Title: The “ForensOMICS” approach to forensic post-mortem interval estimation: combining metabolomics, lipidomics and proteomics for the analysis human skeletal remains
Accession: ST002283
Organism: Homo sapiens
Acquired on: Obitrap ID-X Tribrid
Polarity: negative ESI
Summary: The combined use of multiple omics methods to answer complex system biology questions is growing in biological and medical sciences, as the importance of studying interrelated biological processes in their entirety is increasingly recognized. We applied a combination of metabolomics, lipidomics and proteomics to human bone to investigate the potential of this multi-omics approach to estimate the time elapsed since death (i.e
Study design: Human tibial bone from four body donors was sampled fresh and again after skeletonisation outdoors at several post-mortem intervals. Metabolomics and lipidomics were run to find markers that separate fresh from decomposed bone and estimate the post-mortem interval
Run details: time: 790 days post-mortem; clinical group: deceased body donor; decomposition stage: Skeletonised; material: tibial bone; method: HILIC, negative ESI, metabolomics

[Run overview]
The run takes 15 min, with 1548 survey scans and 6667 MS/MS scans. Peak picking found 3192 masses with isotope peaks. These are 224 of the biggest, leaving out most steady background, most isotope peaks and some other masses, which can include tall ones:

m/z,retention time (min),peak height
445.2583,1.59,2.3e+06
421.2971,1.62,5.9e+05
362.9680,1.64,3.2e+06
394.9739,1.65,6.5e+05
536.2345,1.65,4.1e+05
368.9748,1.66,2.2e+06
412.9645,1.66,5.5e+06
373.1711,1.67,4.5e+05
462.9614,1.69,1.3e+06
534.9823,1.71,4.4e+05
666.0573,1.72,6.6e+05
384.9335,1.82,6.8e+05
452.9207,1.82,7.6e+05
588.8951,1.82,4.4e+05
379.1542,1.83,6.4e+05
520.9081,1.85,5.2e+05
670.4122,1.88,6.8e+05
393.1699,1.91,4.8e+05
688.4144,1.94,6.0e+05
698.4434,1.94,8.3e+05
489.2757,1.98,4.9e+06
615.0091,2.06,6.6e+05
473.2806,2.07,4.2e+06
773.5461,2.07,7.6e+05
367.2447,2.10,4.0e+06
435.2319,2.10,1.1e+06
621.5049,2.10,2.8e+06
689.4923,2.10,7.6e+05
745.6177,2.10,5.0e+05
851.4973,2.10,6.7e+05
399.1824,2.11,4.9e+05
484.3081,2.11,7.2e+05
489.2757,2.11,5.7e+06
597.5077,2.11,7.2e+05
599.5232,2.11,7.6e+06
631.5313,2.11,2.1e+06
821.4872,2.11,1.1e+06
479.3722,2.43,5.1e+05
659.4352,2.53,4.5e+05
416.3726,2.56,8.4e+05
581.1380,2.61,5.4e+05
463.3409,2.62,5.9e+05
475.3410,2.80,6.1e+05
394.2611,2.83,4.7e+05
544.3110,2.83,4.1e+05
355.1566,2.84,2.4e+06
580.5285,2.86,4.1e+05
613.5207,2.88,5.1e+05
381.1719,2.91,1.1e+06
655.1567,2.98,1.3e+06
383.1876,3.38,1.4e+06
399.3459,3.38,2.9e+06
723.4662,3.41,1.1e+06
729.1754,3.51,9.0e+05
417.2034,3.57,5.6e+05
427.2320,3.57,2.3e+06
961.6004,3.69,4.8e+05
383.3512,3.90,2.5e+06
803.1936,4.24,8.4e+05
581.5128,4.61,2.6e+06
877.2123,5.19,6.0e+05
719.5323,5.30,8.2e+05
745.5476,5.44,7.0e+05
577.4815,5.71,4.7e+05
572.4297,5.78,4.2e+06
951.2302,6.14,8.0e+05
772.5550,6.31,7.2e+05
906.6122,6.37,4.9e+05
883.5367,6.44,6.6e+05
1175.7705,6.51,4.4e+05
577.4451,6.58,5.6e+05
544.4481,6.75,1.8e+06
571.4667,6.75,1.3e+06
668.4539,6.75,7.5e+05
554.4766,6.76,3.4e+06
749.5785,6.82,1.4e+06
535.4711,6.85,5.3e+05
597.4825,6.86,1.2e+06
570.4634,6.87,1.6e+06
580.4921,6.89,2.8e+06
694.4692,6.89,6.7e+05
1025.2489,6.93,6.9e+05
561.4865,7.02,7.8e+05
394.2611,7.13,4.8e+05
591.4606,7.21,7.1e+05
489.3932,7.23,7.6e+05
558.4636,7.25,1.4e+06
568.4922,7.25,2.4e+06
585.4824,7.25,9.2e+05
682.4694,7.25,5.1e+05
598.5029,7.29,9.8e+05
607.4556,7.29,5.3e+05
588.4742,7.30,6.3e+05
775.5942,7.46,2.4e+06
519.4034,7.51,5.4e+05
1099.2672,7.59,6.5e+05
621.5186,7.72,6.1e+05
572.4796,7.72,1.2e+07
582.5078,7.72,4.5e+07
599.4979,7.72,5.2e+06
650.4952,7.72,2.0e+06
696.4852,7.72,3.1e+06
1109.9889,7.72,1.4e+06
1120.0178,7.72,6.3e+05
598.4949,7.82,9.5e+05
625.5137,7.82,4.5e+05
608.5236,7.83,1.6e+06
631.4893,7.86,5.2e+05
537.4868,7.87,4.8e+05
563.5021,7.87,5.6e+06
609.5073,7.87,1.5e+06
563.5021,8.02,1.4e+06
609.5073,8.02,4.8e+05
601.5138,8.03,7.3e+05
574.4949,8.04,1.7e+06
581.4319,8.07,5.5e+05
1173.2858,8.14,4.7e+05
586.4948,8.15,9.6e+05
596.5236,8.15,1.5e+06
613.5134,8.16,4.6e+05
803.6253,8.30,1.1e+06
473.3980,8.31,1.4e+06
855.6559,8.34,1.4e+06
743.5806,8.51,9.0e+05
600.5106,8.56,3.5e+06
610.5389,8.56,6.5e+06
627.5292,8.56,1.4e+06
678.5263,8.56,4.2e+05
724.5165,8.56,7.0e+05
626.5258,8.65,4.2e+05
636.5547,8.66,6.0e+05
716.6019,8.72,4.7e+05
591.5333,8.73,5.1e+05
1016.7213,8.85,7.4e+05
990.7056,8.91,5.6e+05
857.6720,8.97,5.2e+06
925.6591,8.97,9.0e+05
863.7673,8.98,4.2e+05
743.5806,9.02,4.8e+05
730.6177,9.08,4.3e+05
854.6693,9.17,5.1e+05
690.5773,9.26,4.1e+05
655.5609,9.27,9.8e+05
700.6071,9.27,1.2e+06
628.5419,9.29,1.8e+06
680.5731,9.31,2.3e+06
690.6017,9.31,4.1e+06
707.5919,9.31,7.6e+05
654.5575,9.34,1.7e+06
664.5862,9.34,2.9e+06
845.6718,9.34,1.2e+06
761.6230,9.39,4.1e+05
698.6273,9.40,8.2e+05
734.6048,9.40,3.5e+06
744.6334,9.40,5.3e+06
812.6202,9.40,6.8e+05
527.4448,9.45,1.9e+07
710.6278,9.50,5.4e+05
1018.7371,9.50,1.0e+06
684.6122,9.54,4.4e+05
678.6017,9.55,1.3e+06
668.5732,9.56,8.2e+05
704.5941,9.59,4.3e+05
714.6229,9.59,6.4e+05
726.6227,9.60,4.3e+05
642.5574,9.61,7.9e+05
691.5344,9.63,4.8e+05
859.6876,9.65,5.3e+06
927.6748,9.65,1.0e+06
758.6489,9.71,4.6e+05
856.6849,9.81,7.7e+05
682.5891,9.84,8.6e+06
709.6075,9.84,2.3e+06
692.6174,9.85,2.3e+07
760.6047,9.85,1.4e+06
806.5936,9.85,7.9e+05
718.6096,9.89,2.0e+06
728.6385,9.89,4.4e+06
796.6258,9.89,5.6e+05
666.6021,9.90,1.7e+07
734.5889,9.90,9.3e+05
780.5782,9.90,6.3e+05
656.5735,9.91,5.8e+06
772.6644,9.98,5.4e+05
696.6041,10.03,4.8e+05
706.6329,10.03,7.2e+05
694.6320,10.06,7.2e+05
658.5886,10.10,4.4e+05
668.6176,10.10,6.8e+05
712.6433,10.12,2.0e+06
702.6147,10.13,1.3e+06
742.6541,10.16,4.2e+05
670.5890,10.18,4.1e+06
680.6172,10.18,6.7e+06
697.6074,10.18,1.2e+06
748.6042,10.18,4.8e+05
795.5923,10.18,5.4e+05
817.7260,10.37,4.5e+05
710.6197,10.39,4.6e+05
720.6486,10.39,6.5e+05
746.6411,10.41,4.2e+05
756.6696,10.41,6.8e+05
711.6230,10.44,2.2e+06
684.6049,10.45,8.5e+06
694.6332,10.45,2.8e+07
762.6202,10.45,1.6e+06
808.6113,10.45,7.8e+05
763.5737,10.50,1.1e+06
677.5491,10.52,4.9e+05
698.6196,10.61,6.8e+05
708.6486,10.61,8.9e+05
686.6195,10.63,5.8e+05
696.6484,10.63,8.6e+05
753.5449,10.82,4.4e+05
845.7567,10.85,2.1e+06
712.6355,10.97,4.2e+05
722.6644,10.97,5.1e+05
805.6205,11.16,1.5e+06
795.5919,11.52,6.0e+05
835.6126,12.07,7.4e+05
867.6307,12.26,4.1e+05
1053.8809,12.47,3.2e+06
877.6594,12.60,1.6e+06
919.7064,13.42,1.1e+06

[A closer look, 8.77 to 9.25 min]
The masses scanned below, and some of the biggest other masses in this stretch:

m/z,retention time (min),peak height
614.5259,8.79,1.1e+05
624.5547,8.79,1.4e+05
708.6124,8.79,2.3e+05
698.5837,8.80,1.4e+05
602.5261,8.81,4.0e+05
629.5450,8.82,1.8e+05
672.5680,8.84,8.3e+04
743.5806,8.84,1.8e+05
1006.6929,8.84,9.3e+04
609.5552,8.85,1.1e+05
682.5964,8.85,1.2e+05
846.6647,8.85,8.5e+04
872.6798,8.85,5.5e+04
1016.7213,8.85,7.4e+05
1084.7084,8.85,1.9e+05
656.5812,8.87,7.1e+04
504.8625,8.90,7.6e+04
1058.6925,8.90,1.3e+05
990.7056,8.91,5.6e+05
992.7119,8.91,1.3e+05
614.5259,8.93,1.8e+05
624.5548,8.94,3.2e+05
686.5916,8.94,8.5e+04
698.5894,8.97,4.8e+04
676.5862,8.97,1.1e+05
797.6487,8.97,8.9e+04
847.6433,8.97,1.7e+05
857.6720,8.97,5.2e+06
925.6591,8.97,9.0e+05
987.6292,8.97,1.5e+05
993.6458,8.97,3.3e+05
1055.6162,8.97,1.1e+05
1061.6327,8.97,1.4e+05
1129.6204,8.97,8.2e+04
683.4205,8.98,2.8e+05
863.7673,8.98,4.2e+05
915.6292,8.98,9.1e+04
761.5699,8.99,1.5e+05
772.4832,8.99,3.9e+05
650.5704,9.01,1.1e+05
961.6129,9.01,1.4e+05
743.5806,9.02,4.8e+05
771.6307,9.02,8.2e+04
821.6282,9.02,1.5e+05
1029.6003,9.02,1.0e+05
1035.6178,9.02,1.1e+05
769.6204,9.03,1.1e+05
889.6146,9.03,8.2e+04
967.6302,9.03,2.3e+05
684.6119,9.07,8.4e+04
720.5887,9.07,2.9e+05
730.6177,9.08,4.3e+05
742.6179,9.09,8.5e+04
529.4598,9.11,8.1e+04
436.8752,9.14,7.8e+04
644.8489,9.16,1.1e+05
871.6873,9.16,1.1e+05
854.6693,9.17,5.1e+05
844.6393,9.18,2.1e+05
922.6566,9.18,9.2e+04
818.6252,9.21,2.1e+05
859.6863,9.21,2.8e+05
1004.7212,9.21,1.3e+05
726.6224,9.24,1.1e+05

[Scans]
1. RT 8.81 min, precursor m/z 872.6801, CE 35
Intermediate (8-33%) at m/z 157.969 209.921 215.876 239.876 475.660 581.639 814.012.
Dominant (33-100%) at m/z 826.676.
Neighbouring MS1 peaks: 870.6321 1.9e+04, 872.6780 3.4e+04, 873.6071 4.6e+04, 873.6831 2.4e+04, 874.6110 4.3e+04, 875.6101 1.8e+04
Best ion formula, uncertain: C49H94NO11-.

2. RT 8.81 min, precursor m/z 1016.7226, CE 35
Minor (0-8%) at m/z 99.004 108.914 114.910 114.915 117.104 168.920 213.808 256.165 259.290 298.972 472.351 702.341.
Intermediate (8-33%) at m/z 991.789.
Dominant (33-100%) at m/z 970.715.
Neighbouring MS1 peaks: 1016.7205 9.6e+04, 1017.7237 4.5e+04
Composition C55H102NO15-; not identified further. This scan alone may not settle the call. Confidence 0.97.
Peak assignments: 970.715 C54H100NO13- (loss of CH2O2)

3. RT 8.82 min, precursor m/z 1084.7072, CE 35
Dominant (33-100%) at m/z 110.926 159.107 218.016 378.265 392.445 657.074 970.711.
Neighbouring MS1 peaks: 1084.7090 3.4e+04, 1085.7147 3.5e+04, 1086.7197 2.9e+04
Appears at about the same time as scan 2, and the two masses fit one molecule, C54H101NO13, as [M+HCOO]- there and [M+HCOO+HCOONa]- here. The ion is then C56H103NNaO17-.

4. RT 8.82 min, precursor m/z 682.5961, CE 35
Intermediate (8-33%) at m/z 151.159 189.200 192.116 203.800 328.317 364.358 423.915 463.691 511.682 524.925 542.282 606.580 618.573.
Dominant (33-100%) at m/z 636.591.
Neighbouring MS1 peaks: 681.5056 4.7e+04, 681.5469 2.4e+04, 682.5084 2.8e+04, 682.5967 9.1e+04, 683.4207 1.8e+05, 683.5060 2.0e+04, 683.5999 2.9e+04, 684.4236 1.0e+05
Best ion formula, uncertain: C41H80NO6-. Confidence 0.74.
Peak assignments: 364.358 C24H46NO-; 606.580 C39H76NO3- (loss of C2H4O3); 636.591 C40H78NO4- (loss of CH2O2)

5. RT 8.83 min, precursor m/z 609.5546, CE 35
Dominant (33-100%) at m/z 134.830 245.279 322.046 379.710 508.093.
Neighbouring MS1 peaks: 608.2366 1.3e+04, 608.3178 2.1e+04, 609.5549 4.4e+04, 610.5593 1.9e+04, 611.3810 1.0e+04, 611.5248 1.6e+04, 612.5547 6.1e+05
Best ion formula, uncertain: C37H73N2O4-. This scan alone may not settle the call. Some main peaks are unassigned, so the spectrum may be mixed.

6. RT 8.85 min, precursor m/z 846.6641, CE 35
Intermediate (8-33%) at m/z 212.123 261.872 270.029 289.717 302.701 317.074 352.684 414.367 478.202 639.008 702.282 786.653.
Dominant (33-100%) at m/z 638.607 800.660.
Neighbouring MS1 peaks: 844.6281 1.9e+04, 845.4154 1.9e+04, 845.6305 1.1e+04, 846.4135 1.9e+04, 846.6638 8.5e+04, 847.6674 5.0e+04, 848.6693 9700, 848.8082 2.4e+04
Best ion formula, uncertain: C47H92NO11-. This scan alone may not settle the call. Confidence 0.73.
Peak assignments: 638.607 C40H80NO4-; 800.660 C46H90NO9- (loss of CH2O2)

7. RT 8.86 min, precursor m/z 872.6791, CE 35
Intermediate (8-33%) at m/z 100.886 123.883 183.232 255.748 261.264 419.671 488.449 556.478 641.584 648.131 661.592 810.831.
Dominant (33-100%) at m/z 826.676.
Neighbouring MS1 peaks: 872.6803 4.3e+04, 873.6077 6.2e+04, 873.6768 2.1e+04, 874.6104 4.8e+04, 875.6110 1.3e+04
Best ion formula, uncertain: C49H94NO11-. This scan alone may not settle the call.

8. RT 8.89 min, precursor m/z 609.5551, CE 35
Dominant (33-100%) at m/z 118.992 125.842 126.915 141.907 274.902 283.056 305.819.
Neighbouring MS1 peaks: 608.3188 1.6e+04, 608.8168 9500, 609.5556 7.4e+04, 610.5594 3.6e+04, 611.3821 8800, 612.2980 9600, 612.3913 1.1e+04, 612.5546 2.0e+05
Likely inorganic or metal-containing ion. Confidence 0.65.

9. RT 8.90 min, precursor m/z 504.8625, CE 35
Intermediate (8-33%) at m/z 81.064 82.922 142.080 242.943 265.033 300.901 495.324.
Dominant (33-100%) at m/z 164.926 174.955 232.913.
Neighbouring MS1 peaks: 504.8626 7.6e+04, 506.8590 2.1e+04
Likely inorganic or metal-containing ion. Confidence 0.80.

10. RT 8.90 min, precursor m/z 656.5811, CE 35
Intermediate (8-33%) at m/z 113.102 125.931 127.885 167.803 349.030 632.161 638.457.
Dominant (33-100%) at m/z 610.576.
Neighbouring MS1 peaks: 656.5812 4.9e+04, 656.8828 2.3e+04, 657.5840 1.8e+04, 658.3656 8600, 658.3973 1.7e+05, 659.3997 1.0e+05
Best ion formula, uncertain: C39H78NO6-.

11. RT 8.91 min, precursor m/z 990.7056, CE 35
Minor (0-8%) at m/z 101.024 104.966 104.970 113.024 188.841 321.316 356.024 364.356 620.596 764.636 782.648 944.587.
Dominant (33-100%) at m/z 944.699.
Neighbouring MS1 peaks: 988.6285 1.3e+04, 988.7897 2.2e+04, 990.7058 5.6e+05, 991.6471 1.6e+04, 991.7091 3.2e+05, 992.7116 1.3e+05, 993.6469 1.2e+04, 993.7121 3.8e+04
Best ion formula, uncertain: C53H100NO15-. This scan alone may not settle the call. Confidence 0.73.
Peak assignments: 620.596 C40H78NO3-; 764.636 C46H86NO7-; 944.699 C52H98NO13- (loss of CH2O2)

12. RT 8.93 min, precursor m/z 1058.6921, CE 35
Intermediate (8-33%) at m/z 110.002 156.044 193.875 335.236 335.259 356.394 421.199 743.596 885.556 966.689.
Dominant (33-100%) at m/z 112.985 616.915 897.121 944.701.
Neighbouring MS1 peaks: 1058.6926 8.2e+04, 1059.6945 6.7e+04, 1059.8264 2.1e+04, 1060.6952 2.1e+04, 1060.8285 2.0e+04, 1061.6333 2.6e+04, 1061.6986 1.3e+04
Best ion formula, uncertain: C54H101NNaO17-. This ion alone may not settle the call. Confidence 0.69.
Peak assignments: 112.985 C2H2NaO4-; 156.044 C10H6NO-; 885.556 C45H82NaO15-

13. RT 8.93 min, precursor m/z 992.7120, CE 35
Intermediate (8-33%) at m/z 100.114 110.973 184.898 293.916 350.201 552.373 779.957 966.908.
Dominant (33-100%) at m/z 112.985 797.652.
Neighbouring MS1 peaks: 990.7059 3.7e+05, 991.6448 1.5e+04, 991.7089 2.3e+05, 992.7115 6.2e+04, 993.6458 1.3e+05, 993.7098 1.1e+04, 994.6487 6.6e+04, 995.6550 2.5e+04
Best ion formula, uncertain: C53H100NO15-. What was isolated is the M+2 isotope of that ion.

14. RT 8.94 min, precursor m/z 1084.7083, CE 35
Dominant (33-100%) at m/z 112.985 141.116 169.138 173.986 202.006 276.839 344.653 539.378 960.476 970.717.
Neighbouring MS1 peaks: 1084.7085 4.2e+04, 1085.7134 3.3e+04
Comes out with scan 2, and the two masses fit one molecule, C54H101NO13, as [M+HCOO]- there and [M+HCOO+HCOONa]- here. So this ion is probably C56H103NNaO17-.

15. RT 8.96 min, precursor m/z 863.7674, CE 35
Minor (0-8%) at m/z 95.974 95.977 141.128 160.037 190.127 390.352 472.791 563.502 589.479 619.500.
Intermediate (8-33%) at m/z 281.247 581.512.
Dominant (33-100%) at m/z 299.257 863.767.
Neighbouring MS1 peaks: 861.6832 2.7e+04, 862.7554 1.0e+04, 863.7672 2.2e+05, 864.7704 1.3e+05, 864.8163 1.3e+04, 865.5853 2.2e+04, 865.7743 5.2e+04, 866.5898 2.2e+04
Best ion formula, uncertain: C54H103O7-. Confidence 0.61.
Possible structures for C54H104O7 [M-H]- (probability): CCCCCCC(O)CCCCCCCCCCC(=O)OC(CCCCCC)CCCCCCCCCCC(=O)OC(CCCCCC)CCCCCCCCCCC(=O)O, p=26%; other, p=74%
Peak assignments: 281.247 C18H33O2-; 299.257 C18H35O3-; 563.502 C36H67O4-; 581.512 C36H69O5-; 863.767 precursor

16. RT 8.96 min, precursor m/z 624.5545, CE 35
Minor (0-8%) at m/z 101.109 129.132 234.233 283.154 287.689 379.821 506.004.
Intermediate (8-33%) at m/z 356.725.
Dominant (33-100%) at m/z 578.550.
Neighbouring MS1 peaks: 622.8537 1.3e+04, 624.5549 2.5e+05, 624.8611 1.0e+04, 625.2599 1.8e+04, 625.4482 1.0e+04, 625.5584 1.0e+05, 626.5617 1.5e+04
Best ion formula, uncertain: C38H74NO5-. Confidence 0.72.
Peak assignments: 283.154 C15H23O5-; 578.550 C37H72NO3- (loss of CH2O2)

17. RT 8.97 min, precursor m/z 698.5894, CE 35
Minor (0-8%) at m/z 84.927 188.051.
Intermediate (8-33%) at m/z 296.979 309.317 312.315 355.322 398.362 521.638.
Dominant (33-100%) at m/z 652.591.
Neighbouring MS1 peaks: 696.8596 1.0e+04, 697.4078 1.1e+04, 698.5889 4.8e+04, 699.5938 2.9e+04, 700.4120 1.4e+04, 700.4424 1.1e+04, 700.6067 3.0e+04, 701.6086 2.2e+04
Likely formula C40H79NO5 ([M+HCOO]-, ion C41H80NO7-). This scan alone may not settle the call. Confidence 0.91.
Peak assignments: 309.317 C21H41O-; 355.322 C22H43O3-; 398.362 C24H48NO3-; 652.591 C40H78NO5- (loss of CH2O2)

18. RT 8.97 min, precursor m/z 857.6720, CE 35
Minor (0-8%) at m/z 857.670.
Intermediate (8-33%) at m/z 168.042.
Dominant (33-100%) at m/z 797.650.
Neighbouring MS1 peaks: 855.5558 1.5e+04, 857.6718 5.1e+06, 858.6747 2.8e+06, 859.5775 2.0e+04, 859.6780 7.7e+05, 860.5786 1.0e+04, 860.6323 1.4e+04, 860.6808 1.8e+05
[M+HCOO]- of SM 42:2;O2, C47H93N2O6P. Confidence 1.00.
Peak assignments: 168.042 C4H11NO4P-; 797.650 C46H90N2O6P- (loss of C2H4O2); 857.670 precursor

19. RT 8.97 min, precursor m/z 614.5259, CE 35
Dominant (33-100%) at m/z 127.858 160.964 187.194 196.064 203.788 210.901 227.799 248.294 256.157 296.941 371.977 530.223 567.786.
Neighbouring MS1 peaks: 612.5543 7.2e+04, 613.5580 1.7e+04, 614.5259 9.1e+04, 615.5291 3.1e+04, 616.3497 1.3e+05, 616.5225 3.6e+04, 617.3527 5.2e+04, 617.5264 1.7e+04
Likely inorganic or metal-containing ion. Confidence 0.65.

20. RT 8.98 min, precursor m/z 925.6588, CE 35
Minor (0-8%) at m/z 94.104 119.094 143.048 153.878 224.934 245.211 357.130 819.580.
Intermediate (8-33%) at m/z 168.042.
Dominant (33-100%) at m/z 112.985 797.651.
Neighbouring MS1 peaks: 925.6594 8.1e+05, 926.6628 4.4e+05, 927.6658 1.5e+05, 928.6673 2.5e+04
Elutes with scan 18, and together they fit one molecule, C47H93N2O6P, as [M+HCOO]- there and [M+HCOO+HCOONa]- here. So this ion is probably C49H95N2NaO10P-.
Peak assignments: 112.985 C2H2NaO4-

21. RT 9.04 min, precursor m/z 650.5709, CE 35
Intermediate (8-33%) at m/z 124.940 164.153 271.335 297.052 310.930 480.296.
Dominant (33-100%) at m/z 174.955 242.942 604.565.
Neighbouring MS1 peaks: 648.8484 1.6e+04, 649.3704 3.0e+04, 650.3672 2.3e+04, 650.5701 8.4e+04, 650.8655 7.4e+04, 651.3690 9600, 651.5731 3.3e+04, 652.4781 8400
Best ion formula, uncertain: C40H76NO5-. Some main peaks are unassigned, so the spectrum may be mixed. The spectrum may be mixed.

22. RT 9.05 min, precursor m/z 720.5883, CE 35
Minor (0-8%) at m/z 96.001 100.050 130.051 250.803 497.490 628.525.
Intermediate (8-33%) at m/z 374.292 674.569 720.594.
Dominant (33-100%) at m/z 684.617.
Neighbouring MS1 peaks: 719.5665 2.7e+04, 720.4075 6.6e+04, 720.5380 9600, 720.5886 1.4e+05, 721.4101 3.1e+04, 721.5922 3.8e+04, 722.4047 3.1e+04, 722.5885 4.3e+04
Tentatively the lipid Cer 41:0;O5 (C41H83NO6, [M+Cl]-). Confidence 0.71.
Peak assignments: 130.051 C5H8NO3-; 374.292 C20H40NO5-; 684.617 C41H82NO6- (loss of HCl); 720.594 precursor

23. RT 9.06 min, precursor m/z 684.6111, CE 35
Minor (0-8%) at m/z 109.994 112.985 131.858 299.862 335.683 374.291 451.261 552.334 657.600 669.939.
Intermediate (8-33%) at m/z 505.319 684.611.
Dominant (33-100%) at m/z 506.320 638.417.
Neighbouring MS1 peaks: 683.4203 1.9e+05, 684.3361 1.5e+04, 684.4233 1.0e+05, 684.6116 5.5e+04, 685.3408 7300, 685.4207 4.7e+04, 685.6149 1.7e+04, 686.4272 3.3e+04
Elutes with scan 22, and the two masses fit one molecule, C41H83NO6, as [M+Cl]- there and [M-H]- here. The ion is then C41H82NO6-.

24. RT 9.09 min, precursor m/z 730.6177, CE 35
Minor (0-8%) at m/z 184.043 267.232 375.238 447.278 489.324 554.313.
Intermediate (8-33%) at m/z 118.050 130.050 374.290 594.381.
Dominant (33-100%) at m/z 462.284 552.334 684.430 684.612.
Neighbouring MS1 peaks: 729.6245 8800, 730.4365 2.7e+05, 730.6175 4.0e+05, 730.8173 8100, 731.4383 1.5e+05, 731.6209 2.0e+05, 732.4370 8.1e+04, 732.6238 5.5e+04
Appears at about the same time as scan 22, and the two masses fit one molecule, C41H83NO6, as [M+Cl]- there and [M+HCOO]- here. The ion is then C42H84NO8-.

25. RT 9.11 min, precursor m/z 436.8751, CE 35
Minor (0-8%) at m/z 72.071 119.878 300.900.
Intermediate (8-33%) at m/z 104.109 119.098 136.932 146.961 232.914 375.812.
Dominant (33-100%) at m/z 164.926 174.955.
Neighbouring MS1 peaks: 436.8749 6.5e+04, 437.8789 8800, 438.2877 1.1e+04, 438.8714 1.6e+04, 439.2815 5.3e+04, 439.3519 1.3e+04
Likely inorganic or metal-containing ion. Confidence 0.80.

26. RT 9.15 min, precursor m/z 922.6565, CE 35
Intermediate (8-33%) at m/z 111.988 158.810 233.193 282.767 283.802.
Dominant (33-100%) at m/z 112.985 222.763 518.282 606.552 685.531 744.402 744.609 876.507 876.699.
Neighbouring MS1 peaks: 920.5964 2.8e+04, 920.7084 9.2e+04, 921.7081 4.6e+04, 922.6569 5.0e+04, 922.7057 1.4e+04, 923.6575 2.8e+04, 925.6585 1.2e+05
Best ion formula, uncertain: C52H93NO10P-. This scan alone may not settle the call. Some main peaks are unassigned, so the spectrum may be mixed.

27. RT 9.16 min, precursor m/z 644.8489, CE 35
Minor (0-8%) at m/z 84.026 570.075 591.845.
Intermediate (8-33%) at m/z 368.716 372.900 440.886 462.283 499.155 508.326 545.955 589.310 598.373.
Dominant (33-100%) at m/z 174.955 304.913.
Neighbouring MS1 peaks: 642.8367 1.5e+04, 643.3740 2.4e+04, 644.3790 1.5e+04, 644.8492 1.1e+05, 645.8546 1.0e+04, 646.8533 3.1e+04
Likely inorganic or metal-containing ion. Confidence 0.80.

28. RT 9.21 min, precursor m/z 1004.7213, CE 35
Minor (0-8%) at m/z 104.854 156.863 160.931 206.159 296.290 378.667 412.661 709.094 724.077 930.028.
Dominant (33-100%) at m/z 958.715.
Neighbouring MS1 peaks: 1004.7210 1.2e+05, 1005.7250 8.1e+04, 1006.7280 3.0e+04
Composition C54H102NO15-; not identified further. This scan alone may not settle the call. Confidence 0.94.
Peak assignments: 958.715 C53H100NO13- (loss of CH2O2)

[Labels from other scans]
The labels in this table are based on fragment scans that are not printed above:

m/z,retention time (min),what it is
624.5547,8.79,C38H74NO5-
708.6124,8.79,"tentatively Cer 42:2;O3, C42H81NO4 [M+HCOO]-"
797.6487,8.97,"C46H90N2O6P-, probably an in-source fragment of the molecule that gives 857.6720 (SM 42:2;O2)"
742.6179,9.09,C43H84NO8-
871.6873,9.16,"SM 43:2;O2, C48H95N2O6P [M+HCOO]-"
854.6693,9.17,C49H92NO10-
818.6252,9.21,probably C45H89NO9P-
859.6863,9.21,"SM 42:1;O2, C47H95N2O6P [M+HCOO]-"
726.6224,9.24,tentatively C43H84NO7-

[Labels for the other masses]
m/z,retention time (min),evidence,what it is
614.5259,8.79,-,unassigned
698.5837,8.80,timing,probably [M+Cl]- of the molecule that gives 708.6124 (tentatively Cer 42:2;O3)
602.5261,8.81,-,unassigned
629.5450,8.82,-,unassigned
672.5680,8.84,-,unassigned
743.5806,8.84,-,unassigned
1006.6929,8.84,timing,probably [M+Cl]- of the molecule that gives 1016.7213 (C54H101NO13)
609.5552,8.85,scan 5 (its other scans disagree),tentatively C37H73N2O4- (the spectrum may be mixed)
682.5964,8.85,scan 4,tentatively C41H80NO6-
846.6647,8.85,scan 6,tentatively C47H92NO11-
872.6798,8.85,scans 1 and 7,tentatively C49H94NO11-
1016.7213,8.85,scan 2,"probably C55H102NO15-, which with 1006.6929 and 1084.7084 fits [M+HCOO]- of C54H101NO13"
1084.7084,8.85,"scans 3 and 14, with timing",probably [M+HCOO+HCOONa]- of the molecule that gives 1016.7213 (C54H101NO13)
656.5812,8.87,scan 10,tentatively C39H78NO6-
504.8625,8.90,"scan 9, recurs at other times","probably an inorganic or metal-containing ion (perhaps background, or a peak's tail)"
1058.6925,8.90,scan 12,tentatively C54H101NNaO17-
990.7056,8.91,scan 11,tentatively C53H100NO15-
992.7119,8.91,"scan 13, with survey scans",probably an isotope peak of 990.7056
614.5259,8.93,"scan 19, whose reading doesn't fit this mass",unassigned
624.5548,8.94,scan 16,tentatively C38H74NO5-
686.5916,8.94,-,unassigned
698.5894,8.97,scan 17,probably C40H79NO5 [M+HCOO]-
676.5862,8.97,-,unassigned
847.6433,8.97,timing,probably [M+Cl]- of the molecule that gives 857.6720 (SM 42:2;O2)
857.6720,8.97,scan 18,"SM 42:2;O2, C47H93N2O6P [M+HCOO]-"
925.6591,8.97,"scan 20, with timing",probably [M+HCOO+HCOONa]- of the molecule that gives 857.6720 (SM 42:2;O2)
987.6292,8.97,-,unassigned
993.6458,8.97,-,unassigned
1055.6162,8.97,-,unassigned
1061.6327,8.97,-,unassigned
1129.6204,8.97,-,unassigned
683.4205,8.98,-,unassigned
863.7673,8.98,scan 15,tentatively C54H103O7-
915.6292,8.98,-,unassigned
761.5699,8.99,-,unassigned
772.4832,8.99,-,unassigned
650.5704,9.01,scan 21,tentatively C40H76NO5- (the spectrum may be mixed)
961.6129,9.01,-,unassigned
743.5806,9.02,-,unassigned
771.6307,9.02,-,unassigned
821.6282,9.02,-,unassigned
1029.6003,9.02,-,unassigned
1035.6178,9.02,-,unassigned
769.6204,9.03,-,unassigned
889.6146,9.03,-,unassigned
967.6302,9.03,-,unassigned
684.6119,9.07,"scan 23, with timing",probably [M-H]- of the molecule that gives 720.5887 (tentatively Cer 41:0;O5)
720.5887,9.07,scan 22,"tentatively Cer 41:0;O5, C41H83NO6 [M+Cl]-"
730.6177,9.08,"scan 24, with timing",probably [M+HCOO]- of the molecule that gives 720.5887 (tentatively Cer 41:0;O5)
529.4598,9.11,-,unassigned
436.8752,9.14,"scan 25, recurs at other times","probably an inorganic or metal-containing ion (perhaps background, or a peak's tail)"
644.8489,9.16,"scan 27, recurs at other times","probably an inorganic or metal-containing ion (perhaps background, or a peak's tail)"
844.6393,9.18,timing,probably [M+Cl]- of the molecule that gives 854.6693 (C48H91NO8)
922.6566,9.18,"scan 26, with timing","tentatively C52H93NO10P- (the spectrum may be mixed), though it may just be [M+HCOO+HCOONa]- of the molecule that gives 854.6693 (C48H91NO8)"
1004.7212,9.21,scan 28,probably C54H102NO15-

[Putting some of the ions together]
- At 8.79 min, 2 masses probably come from one molecule, tentatively Cer 42:2;O3 (C42H81NO4): 708.6124 [M+HCOO]- and 698.5837 [M+Cl]-.
- At 8.85 min, 3 masses probably come from one molecule, C54H101NO13: 1016.7213 [M+HCOO]-, 1006.6929 [M+Cl]- and 1084.7084 [M+HCOO+HCOONa]-.
- At 8.97 min, 4 masses probably come from one molecule, SM 42:2;O2 (C47H93N2O6P): 857.6720 [M+HCOO]-, 847.6433 [M+Cl]-, 925.6591 [M+HCOO+HCOONa]- and 797.6487 fragment.
- At 9.07 min, 3 masses probably come from one molecule, tentatively Cer 41:0;O5 (C41H83NO6): 720.5887 [M+Cl]-, 684.6119 [M-H]- and 730.6177 [M+HCOO]-.
- At 9.17 min, 2 masses probably come from one molecule, C48H91NO8: 854.6693 [M+HCOO]- and 844.6393 [M+Cl]-.